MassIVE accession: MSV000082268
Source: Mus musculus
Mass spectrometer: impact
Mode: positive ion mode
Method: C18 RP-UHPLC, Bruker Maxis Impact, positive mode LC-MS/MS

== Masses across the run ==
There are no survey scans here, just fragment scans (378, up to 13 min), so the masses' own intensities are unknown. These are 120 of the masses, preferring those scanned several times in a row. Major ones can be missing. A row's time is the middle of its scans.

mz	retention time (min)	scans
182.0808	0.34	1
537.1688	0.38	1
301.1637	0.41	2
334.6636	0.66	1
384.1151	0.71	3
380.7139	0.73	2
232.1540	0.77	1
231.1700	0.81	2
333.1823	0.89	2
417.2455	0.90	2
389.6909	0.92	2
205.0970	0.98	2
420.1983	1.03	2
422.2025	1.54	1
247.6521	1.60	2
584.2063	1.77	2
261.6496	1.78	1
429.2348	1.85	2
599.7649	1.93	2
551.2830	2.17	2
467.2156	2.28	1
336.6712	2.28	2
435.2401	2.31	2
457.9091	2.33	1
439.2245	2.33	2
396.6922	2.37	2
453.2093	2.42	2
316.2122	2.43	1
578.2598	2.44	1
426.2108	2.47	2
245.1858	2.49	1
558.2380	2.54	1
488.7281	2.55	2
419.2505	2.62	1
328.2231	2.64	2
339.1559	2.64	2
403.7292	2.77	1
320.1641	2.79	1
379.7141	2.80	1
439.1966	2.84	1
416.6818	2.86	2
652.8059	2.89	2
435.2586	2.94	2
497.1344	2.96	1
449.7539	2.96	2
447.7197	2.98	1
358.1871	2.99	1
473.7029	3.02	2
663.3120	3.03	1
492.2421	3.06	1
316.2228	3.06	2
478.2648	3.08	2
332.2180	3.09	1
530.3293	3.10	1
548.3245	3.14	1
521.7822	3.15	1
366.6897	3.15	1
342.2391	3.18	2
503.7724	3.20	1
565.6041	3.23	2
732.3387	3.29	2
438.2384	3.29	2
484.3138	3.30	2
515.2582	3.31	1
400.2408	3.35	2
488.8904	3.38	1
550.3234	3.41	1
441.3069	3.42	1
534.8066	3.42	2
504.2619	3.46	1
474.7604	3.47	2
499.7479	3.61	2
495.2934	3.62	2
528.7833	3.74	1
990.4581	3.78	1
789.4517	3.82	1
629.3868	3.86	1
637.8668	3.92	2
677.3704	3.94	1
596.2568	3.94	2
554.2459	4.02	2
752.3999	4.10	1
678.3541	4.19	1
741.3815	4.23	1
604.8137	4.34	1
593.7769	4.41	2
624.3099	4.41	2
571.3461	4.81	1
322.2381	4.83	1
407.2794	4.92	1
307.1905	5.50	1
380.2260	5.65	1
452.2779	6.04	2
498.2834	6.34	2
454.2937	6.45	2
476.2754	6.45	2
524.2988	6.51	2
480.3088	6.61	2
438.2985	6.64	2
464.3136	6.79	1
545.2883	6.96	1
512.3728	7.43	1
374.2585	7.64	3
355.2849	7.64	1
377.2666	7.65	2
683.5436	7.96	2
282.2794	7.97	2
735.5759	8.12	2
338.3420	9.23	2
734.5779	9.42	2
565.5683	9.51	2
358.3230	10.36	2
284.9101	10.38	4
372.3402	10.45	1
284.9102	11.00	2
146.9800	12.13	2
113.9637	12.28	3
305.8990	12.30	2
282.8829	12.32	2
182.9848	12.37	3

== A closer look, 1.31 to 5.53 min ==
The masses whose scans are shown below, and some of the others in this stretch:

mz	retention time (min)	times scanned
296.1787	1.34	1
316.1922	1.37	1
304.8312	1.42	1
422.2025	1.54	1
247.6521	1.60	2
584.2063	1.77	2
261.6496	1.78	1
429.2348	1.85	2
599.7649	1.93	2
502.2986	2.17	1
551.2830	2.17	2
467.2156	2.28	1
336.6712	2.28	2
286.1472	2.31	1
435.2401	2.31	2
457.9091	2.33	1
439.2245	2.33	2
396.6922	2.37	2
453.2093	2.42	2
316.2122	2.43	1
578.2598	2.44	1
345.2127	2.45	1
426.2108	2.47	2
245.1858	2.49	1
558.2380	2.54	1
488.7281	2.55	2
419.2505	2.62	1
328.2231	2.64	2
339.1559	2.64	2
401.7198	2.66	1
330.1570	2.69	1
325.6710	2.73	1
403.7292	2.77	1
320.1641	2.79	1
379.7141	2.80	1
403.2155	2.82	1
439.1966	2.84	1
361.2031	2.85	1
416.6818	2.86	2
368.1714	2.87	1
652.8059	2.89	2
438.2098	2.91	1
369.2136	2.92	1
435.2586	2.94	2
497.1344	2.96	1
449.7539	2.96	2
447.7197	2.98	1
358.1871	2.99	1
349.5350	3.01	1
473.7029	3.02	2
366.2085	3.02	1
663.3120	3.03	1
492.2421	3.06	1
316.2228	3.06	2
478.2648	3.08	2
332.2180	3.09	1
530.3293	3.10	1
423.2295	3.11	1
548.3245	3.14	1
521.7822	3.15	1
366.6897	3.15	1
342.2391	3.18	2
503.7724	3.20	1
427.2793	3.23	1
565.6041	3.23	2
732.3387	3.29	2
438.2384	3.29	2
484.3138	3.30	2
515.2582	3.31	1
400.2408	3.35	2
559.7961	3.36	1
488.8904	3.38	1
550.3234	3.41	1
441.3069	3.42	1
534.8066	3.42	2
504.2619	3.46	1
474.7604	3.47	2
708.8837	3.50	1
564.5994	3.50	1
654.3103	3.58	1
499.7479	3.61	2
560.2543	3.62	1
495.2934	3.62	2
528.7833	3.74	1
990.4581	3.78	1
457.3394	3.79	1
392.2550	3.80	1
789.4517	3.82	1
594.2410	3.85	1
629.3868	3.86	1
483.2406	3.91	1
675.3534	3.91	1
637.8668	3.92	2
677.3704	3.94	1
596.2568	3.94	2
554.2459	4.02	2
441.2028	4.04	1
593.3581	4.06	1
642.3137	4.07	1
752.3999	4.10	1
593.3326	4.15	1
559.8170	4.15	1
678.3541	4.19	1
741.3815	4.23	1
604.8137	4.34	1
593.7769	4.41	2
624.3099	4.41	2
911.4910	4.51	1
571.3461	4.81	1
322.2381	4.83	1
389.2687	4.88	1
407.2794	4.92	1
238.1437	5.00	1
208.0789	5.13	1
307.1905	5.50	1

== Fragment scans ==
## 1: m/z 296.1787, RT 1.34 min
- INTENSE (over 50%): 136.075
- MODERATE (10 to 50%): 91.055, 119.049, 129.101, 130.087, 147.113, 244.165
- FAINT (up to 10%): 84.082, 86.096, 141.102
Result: By mass alone: 141.102 C7H13N2O+, 136.075 C8H10NO+, 86.096 C5H12N+. Commonly read as 136.075 (tyrosine immonium), though other structures fit.

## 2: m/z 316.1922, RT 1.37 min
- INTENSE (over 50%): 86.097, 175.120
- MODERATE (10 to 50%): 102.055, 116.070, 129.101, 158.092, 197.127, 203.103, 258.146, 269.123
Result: Tentative formulas, best first: C19H26NO3+ 0.19. By mass alone: 116.070 C5H10NO2+, 102.055 C4H8NO2+, 86.097 C5H12N+. Commonly read as 86.097 (leucine or isoleucine immonium), though other structures fit.

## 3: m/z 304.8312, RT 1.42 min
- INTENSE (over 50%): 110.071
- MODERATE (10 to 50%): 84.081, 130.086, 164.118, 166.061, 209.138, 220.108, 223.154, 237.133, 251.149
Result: By mass alone: 84.081 C5H10N+. Commonly read as 84.081 (lysine or pipecolate immonium), though other structures fit.

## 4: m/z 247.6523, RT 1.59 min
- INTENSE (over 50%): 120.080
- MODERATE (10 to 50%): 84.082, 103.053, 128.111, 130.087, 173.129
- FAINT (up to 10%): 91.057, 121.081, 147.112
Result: Not annotated.

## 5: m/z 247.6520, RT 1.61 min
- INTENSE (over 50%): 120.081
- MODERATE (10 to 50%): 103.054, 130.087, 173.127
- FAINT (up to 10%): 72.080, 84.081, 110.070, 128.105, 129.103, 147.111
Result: Unknown.

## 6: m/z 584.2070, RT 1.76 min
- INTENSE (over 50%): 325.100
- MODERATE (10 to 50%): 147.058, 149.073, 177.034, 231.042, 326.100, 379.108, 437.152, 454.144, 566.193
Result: Tentative composition C21H38N5O10S2+. Confidence 0.52.
Peak formulas, by exact mass:
  566.193 C21H36N5O9S2+ loss of H2O
  326.100 C14H20N3O2S2+
  147.058 C5H11N2OS+

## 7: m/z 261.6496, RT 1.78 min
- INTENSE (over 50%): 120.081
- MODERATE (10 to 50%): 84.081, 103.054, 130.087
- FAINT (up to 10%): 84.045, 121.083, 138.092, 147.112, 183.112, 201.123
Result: Not annotated.

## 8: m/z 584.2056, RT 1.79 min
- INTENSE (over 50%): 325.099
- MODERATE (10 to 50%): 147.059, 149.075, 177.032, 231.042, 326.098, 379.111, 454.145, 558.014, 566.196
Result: Tentative composition C21H38N5O10S2+. Confidence 0.52.
Peak formulas, by exact mass:
  566.196 C21H36N5O9S2+ loss of H2O
  454.145 C20H28N3O5S2+
  379.111 C13H23N4O5S2+
  147.059 C5H11N2OS+

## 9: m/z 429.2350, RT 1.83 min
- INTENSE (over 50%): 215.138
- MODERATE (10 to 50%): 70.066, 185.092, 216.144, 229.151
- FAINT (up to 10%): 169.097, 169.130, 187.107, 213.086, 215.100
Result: Ion C19H33N4O7+, likely [M+H]+ of C19H32N4O7; structure open. A better scan would help confirm this. Confidence 0.93.
Possible structures for C19H32N4O7 [M+H]+ (probability):
  CC(C)C(N)C(=O)NC(CC(=O)O)C(=O)N1CCCC1C(=O)NC(C(=O)O)C(C)C (in silico) (15%)
  not listed (85%)
Peak formulas, by exact mass:
  215.138 C10H19N2O3+
  213.086 C9H13N2O4+
  187.107 C8H15N2O3+
  185.092 C8H13N2O3+
  169.097 C8H13N2O2+
  70.066 C4H8N+

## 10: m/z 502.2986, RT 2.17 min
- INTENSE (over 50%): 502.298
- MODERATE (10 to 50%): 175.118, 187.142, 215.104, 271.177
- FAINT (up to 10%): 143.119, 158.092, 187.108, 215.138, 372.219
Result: Ion C21H40N7O7+, likely [M+H]+ of C21H39N7O7; structure open. Confidence 0.79.
Peak formulas, by exact mass:
  502.298 precursor
  372.219 C11H30N7O7+
  271.177 C12H23N4O3+
  215.138 C10H19N2O3+
  215.104 C10H11N6+
  187.108 C8H15N2O3+
  175.118 C6H15N4O2+
  158.092 C6H12N3O2+
  143.119 C7H15N2O+

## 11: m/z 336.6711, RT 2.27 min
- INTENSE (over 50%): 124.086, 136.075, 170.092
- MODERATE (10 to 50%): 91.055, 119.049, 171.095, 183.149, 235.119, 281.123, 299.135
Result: By mass alone: 124.086 C6H10N3+, 91.055 C7H7+. Commonly read as 91.055 (benzyl or tropylium), though other structures fit.

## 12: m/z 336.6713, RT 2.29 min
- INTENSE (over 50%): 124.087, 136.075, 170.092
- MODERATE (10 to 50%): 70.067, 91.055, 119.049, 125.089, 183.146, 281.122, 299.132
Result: By mass alone: 136.075 C8H10NO+, 124.087 C6H10N3+, 91.055 C7H7+. Commonly read as 136.075 (tyrosine immonium), 91.055 (benzyl or tropylium), though other structures fit.

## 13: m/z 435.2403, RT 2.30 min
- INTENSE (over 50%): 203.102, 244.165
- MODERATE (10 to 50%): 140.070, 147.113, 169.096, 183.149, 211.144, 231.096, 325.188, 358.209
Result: Probably not a sample metabolite as such: magnesium adduct ion, MgC15H38N3O8Na+. Confidence 0.59.

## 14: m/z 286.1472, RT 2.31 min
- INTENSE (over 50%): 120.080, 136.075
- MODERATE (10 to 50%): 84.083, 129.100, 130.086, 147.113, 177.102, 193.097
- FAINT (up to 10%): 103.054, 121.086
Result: Tentative formulas, best first: C14H24NO3S+ 0.54. Top candidate: [M+H]+ of C14H23NO3S. If C14H24NO3S+: fragment formulas: 136.075 C8H10NO+, 130.086 C6H12NO2+, 103.054 C8H7+.

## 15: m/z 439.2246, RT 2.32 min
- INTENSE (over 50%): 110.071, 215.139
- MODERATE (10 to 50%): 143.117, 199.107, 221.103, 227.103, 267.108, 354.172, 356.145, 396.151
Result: By mass alone: 110.071 C5H8N3+. Commonly read as 110.071 (histidine immonium), though other structures fit.

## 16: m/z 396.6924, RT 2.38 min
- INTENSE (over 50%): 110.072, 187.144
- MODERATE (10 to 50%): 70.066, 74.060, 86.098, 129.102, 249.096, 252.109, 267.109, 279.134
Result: By mass alone: 74.060 C3H8NO+.

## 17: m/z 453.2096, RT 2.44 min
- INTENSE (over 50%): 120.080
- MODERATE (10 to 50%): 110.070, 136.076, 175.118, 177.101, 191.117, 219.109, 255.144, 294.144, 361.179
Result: By mass alone: 136.076 C8H10NO+.

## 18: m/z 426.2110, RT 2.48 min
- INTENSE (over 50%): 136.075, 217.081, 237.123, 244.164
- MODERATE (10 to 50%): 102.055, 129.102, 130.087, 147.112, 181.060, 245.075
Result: By mass alone: 136.075 C8H10NO+, 102.055 C4H8NO2+. Commonly read as 136.075 (tyrosine immonium), though other structures fit.

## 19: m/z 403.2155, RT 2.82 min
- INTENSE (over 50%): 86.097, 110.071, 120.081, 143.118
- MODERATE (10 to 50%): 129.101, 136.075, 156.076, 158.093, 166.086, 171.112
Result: By mass alone: 156.076 C6H10N3O2+, 143.118 C7H15N2O+, 110.071 C5H8N3+. Commonly read as 110.071 (histidine immonium), though other structures fit.

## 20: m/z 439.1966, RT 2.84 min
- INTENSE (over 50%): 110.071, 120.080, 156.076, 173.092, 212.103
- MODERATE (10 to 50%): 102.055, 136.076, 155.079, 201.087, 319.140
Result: By mass alone: 173.092 C7H13N2O3+, 156.076 C6H10N3O2+, 136.076 C8H10NO+, 110.071 C5H8N3+, 102.055 C4H8NO2+. Commonly read as 136.076 (tyrosine immonium), 110.071 (histidine immonium), though other structures fit.

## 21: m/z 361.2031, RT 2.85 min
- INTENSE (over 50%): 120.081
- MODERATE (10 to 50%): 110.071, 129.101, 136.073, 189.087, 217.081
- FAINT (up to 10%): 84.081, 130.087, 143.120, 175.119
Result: By mass alone: 110.071 C5H8N3+, 84.081 C5H10N+.

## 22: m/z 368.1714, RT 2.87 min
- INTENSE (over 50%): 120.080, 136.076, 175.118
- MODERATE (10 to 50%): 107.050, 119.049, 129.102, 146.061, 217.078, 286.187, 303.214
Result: By mass alone: 136.076 C8H10NO+, 107.050 C7H7O+. Commonly read as 136.076 (tyrosine immonium), though other structures fit.

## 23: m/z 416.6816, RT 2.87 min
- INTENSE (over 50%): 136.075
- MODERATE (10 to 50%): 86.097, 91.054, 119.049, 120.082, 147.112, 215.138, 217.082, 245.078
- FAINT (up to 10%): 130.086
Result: By mass alone: 136.075 C8H10NO+, 91.054 C7H7+, 86.097 C5H12N+. Commonly read as 136.075 (tyrosine immonium), though other structures fit.

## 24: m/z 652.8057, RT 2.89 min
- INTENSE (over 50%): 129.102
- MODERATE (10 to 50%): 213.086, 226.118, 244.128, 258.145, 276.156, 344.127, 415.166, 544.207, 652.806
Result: Not annotated.

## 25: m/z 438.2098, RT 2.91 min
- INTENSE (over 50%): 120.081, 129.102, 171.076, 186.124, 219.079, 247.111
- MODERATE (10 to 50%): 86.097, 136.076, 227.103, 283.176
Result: Tentative composition C20H33NNaO8+. This ion alone may not settle the call.

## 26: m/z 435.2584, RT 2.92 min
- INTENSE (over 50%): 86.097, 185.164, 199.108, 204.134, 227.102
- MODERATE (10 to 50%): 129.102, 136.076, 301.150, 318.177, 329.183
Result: By mass alone: 136.076 C8H10NO+, 86.097 C5H12N+. Commonly read as 136.076 (tyrosine immonium), 86.097 (leucine or isoleucine immonium), though other structures fit.

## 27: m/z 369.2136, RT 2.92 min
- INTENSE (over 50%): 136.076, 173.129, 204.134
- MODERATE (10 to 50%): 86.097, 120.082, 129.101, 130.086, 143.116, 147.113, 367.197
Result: Tentative composition C17H29N4O5+. Confidence 0.69.
Peak formulas, by exact mass:
  204.134 C8H18N3O3+
  173.129 C8H17N2O2+
  147.113 C6H15N2O2+
  136.076 C8H10NO+
  130.086 C6H12NO2+
  86.097 C5H12N+

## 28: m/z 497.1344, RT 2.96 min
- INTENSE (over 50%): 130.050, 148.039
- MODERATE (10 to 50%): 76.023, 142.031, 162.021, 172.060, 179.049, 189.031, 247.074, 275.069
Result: Ion C20H25N4O9S+, likely [M+H]+ of C20H24N4O9S; structure open. Confidence 0.80. Likely class: Carboxylic acids and derivatives.
Possible structures for C20H24N4O9S [M+H]+ (probability):
  CC(=O)NC(CCC(=O)NC(CSC(=O)c1ccccc1NC=O)C(=O)NCC(=O)O)C(=O)O (in silico) (10%)
  not listed (90%)
Peak formulas, by exact mass:
  172.060 C7H10NO4+
  148.039 C8H6NO2+
  142.031 C4H6N4S+•
  130.050 C5H8NO3+

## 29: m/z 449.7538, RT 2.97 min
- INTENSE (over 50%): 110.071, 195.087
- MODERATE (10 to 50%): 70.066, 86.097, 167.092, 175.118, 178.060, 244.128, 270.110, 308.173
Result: By mass alone: 110.071 C5H8N3+, 86.097 C5H12N+. Commonly read as 110.071 (histidine immonium), 86.097 (leucine or isoleucine immonium), though other structures fit.

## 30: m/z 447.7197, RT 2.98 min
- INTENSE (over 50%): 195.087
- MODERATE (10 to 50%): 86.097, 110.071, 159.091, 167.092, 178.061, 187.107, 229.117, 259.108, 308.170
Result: By mass alone: 159.091 C10H11N2+, 110.071 C5H8N3+. Commonly read as 159.091 (tryptophan immonium), 110.071 (histidine immonium), though other structures fit.

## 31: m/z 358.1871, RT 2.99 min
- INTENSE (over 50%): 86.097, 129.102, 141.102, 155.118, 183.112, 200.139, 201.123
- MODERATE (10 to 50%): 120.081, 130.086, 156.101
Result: Tentative formulas, best first: C18H24N5O3+ 0.18. By mass alone: 155.118 C8H15N2O+, 141.102 C7H13N2O+, 130.086 C6H12NO2+, 86.097 C5H12N+. Commonly read as 86.097 (leucine or isoleucine immonium), though other structures fit.

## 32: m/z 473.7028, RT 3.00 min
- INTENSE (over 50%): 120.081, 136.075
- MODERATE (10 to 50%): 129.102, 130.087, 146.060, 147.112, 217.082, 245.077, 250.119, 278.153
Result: By mass alone: 147.112 C6H15N2O2+, 136.075 C8H10NO+, 130.087 C6H12NO2+. Commonly read as 136.075 (tyrosine immonium), though other structures fit.

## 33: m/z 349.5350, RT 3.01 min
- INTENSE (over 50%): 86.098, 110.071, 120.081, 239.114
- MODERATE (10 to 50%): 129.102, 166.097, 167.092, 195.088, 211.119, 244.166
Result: By mass alone: 110.071 C5H8N3+. Commonly read as 110.071 (histidine immonium), though other structures fit.

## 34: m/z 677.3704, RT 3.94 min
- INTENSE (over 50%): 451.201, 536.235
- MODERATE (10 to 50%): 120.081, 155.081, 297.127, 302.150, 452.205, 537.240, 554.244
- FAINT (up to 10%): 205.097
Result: Ion C33H53N6O7S+, likely [M+H]+ of C33H52N6O7S; structure open. Confidence 0.89. Likely class: Polypeptides.
Peak formulas, by exact mass:
  554.244 C30H38N2O6S+•
  536.235 C30H36N2O5S+•
  451.201 C21H31N4O5S+
  205.097 C11H13N2O2+
  155.081 C7H11N2O2+

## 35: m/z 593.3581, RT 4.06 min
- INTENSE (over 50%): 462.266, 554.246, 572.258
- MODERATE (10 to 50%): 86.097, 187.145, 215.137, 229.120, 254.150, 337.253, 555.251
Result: No annotation.

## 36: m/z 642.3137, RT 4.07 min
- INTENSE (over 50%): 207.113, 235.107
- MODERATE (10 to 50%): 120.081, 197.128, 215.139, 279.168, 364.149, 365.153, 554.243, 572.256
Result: Ion C32H44N5O9+, likely [M+H]+ of C32H43N5O9; structure open. Confidence 0.86.
Peak formulas, by exact mass:
  364.149 C17H22N3O6+
  235.107 C12H15N2O3+
  215.139 C10H19N2O3+
  207.113 C11H15N2O2+
  197.128 C10H17N2O2+

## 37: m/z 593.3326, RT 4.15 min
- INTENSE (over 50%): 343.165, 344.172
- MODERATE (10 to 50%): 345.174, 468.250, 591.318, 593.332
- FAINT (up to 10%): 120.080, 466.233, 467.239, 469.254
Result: Ion C33H45N4O6+, likely [M+H]+ of C33H44N4O6; structure open. Confidence 0.72. Likely class: Tetrapyrroles and derivatives.
Possible structures for C33H44N4O6 [M+H]+ (probability):
  CCC1=C(C)C(Cc2[nH]c(C=C3N=C(CC4NC(=O)C(C)C4CC)C(C)=C3CCC(=O)O)c(CCC(=O)O)c2C)NC1=O (in silico) (16%)
  not listed (84%)
Peak formulas, by exact mass:
  593.332 precursor
  468.250 C26H34N3O5+
  466.233 C26H32N3O5+
  344.172 C19H24N2O4+•
  343.165 C19H23N2O4+

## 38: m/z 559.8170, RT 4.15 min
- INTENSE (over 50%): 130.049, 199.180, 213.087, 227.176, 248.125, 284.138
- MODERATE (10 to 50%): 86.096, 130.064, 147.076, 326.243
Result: By mass alone: 147.076 C5H11N2O3+, 86.096 C5H12N+. Commonly read as 86.096 (leucine or isoleucine immonium), though other structures fit.

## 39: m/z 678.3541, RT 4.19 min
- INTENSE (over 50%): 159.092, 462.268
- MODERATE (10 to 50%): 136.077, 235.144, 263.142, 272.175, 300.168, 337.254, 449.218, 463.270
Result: Tentative composition C32H56NO12S+. A better scan would help confirm this.

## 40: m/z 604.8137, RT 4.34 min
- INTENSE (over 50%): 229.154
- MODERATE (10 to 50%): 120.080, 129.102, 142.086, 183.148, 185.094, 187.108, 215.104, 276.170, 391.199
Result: By mass alone: 142.086 C7H12NO2+.

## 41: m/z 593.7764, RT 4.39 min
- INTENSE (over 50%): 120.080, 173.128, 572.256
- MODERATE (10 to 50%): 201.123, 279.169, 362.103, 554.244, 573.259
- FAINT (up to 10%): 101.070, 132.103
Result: By mass alone: 173.128 C8H17N2O2+, 101.070 C4H9N2O+.

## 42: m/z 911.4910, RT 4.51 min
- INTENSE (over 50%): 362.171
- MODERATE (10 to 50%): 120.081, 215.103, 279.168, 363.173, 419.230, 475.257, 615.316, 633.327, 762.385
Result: Ion C45H67N8O12+, likely [M+H]+ of C45H66N8O12; structure open. Confidence 0.73.
Peak formulas, by exact mass:
  362.171 C18H24N3O5+
  279.168 C11H19N8O+
  215.103 C9H15N2O4+

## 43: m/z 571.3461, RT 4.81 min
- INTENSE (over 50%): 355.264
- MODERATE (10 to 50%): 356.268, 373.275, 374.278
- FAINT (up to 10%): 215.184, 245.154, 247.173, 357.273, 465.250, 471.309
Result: The ion is C30H51O10+. Much of the strong signal is not assigned to this ion.

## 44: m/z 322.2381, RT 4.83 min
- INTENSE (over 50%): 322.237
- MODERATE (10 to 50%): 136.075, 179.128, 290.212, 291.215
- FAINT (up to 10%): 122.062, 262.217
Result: Ion C19H32NO3+, likely [M+H]+ of C19H31NO3; structure open. A better scan would help confirm this. Confidence 0.91.
Possible structures for C19H31NO3 [M+H]+ (probability):
  Penicolinate D, COC(=O)c1ccc(CCCCCCCCCCC(C)O)cn1 (9%)
  CCCCCCCCC1CCC(O)c2[nH]c(C)c(OC)c(=O)c21 (3%)
  not listed (88%)
Peak formulas, by exact mass:
  322.237 precursor
  290.212 C18H28NO2+ loss of CH4O
  262.217 C17H28NO+ loss of C2H4O2
  136.075 C8H10NO+

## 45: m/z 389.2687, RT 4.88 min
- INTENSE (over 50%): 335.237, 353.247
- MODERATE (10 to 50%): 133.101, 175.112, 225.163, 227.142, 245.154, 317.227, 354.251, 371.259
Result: Likely 7-Ketodeoxycholic acid, CC(CCC(=O)O)C1CCC2C3C(=O)CC4CC(O)CCC4(C)C3CC(O)C12C (C24H38O5, [M+H-H2O]+). Confidence 0.74.
Possible structures (probability):
  7-Ketodeoxycholic acid, CC(CCC(=O)O)C1CCC2C3C(=O)CC4CC(O)CCC4(C)C3CC(O)C12C as [M+H-H2O]+ (74%)
  9(11),(5beta)-Cholenic acid-3alpha-ol-12-one, CC(CCC(=O)O)C1CCC2C3CCC4CC(O)CCC4(C)C3=CC(=O)C12C as [M+H]+ (4%)
  not listed (22%)
Peak formulas, by exact mass:
  371.259 C24H35O3+ loss of H2O
  353.247 C24H33O2+ loss of 2 H2O
  335.237 C24H31O+ loss of 3 H2O
  317.227 C24H29+
  245.154 C16H21O2+
  225.163 C17H21+
  175.112 C12H15O+
  133.101 C10H13+

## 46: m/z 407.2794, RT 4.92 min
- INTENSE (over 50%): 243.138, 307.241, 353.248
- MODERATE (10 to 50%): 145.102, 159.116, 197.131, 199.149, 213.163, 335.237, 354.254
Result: Likely 3-alpha-7-beta-12-keto, CC(CCC(=O)O)C1CCC2C3C(O)CC4CC(O)CCC4(C)C3CC(=O)C12C (C24H38O5, [M+H]+). Confidence 0.79. Likely class: Steroids and steroid derivatives.
Possible structures for C24H38O5 [M+H]+ (probability):
  3-alpha-7-beta-12-keto, CC(CCC(=O)O)C1CCC2C3C(O)CC4CC(O)CCC4(C)C3CC(=O)C12C (79%)
  CC(CCC(=O)O)C1CC(=O)C2C3CCC4CC(O)CCC4(C)C3CC(O)C12C (3%)
  not listed (18%)
Peak formulas, by exact mass:
  354.254 C24H34O2+•
  353.248 C24H33O2+ loss of 3 H2O
  335.237 C24H31O+
  307.241 C23H31+
  213.163 C16H21+
  199.149 C15H19+
  145.102 C11H13+

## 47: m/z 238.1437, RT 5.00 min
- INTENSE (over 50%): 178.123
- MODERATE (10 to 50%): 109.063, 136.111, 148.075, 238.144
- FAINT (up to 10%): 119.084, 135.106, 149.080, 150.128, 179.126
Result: Ion C13H20NO3+, likely [M+H]+ of C13H19NO3; structure open. A better scan would help confirm this. Confidence 0.83.
Peak formulas, by exact mass:
  238.144 precursor
  178.123 C11H16NO+ loss of C2H4O2
  150.128 C10H16N+ loss of C3H4O3
  148.075 C9H10NO+ loss of C4H10O2

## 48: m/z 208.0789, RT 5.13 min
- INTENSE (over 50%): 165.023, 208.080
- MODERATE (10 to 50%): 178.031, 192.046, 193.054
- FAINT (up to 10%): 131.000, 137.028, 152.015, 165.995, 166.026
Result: Tentative composition C11H14NOS+. This spectrum alone may not be enough to confirm it. Confidence 0.82.
Peak formulas, by exact mass:
  208.080 precursor
  178.031 C9H8NOS+ loss of C2H6
  165.023 C8H7NOS+•

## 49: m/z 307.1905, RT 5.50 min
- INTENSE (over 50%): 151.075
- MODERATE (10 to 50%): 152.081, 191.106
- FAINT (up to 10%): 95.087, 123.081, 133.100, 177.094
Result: [M+H]+ of C18H26O4; a weak lead is 5'-Carboxy-gamma-chromanol, Cc1c(O)cc2c(c1C)OC(C)(CCCC(C)C(=O)O)CC2 or something close to it. Confidence 0.51.
Possible structures for C18H26O4 [M+H]+ (probability):
  5'-Carboxy-gamma-chromanol, Cc1c(O)cc2c(c1C)OC(C)(CCCC(C)C(=O)O)CC2 (36%)
  Cc1cc(O)c(C)c2c1OC(C)(CCCC(C)C(=O)O)CC2 (in silico) (3%)
  not listed (61%)
Peak formulas, by exact mass:
  191.106 C12H15O2+
  151.075 C9H11O2+
  123.081 C8H11O+

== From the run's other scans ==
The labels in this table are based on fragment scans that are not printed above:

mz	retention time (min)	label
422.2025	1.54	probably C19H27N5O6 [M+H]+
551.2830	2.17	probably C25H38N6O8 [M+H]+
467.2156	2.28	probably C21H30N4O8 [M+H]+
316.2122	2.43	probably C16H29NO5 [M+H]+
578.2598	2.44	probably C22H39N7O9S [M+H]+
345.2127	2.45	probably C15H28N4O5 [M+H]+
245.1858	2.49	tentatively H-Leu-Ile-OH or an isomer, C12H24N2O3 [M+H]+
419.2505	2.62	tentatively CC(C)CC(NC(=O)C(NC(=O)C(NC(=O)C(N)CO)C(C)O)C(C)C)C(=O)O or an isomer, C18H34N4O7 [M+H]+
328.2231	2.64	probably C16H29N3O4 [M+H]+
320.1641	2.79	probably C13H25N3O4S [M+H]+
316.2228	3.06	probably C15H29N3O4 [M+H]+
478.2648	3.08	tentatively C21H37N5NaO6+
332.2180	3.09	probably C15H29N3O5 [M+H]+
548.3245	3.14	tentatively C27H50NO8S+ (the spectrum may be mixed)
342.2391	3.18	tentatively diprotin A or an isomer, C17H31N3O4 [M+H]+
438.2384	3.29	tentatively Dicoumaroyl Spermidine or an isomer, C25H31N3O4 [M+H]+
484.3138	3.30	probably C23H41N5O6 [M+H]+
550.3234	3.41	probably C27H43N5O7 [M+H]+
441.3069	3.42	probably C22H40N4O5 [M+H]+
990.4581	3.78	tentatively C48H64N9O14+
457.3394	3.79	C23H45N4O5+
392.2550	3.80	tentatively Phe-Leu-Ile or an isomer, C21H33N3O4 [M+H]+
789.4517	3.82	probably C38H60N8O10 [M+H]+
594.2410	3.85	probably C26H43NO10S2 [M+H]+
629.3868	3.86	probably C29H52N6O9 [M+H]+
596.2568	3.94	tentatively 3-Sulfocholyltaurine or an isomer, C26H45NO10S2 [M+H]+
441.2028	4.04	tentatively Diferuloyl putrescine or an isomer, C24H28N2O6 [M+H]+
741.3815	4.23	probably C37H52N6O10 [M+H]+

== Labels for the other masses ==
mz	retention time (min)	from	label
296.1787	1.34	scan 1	unassigned
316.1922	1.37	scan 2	unassigned
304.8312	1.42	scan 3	unassigned
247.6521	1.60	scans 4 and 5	unassigned
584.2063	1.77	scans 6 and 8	tentatively C21H38N5O10S2+
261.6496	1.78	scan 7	unassigned
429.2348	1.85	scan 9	probably C19H32N4O7 [M+H]+
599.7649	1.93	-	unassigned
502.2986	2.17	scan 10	probably C21H39N7O7 [M+H]+
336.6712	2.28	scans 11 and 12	unassigned
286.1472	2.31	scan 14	unassigned
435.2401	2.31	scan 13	probably a magnesium adduct ion
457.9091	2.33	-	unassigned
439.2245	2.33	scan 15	unassigned
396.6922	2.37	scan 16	unassigned
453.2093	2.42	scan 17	unassigned
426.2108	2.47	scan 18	unassigned
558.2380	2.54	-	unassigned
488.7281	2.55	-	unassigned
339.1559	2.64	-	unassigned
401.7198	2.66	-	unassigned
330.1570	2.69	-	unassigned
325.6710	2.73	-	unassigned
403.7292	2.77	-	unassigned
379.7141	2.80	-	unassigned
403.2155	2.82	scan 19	unassigned
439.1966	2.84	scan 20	unassigned
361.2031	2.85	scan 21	unassigned
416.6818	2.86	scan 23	unassigned
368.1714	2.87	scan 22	unassigned
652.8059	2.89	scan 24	unassigned
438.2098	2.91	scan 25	tentatively C20H33NNaO8+
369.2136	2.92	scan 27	tentatively C17H29N4O5+
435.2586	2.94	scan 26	unassigned
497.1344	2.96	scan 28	probably C20H24N4O9S [M+H]+
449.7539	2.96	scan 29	unassigned
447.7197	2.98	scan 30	unassigned
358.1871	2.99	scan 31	unassigned
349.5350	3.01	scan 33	unassigned
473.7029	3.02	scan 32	unassigned
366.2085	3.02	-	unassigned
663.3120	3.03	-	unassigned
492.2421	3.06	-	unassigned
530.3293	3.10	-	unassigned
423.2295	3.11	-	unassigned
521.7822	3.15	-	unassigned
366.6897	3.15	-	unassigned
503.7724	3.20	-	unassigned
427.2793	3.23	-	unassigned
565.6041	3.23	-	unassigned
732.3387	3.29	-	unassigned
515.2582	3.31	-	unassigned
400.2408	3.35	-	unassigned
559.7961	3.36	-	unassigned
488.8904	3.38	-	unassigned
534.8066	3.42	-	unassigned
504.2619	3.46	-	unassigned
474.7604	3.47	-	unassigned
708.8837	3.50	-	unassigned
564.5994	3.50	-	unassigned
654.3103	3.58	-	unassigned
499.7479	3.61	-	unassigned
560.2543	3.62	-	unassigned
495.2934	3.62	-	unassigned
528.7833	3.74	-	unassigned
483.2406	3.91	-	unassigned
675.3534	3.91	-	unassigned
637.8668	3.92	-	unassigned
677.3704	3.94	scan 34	probably C33H52N6O7S [M+H]+
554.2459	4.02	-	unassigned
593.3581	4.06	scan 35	unassigned
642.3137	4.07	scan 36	probably C32H43N5O9 [M+H]+
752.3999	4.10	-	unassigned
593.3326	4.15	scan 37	probably C33H44N4O6 [M+H]+
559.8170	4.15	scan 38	unassigned
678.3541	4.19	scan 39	tentatively C32H56NO12S+
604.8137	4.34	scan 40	unassigned
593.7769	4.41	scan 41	unassigned
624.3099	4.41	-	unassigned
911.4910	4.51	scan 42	probably C45H66N8O12 [M+H]+
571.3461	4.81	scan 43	probably C30H51O10+ (the spectrum may be mixed)
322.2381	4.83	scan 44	probably C19H31NO3 [M+H]+
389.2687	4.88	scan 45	likely 7-Ketodeoxycholic acid, C24H38O5 [M+H-H2O]+
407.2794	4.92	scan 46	likely 3-alpha-7-beta-12-keto, C24H38O5 [M+H]+
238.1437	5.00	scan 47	probably C13H19NO3 [M+H]+
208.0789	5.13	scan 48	tentatively C11H14NOS+
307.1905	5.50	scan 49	tentatively 5'-Carboxy-gamma-chromanol or an isomer, C18H26O4 [M+H]+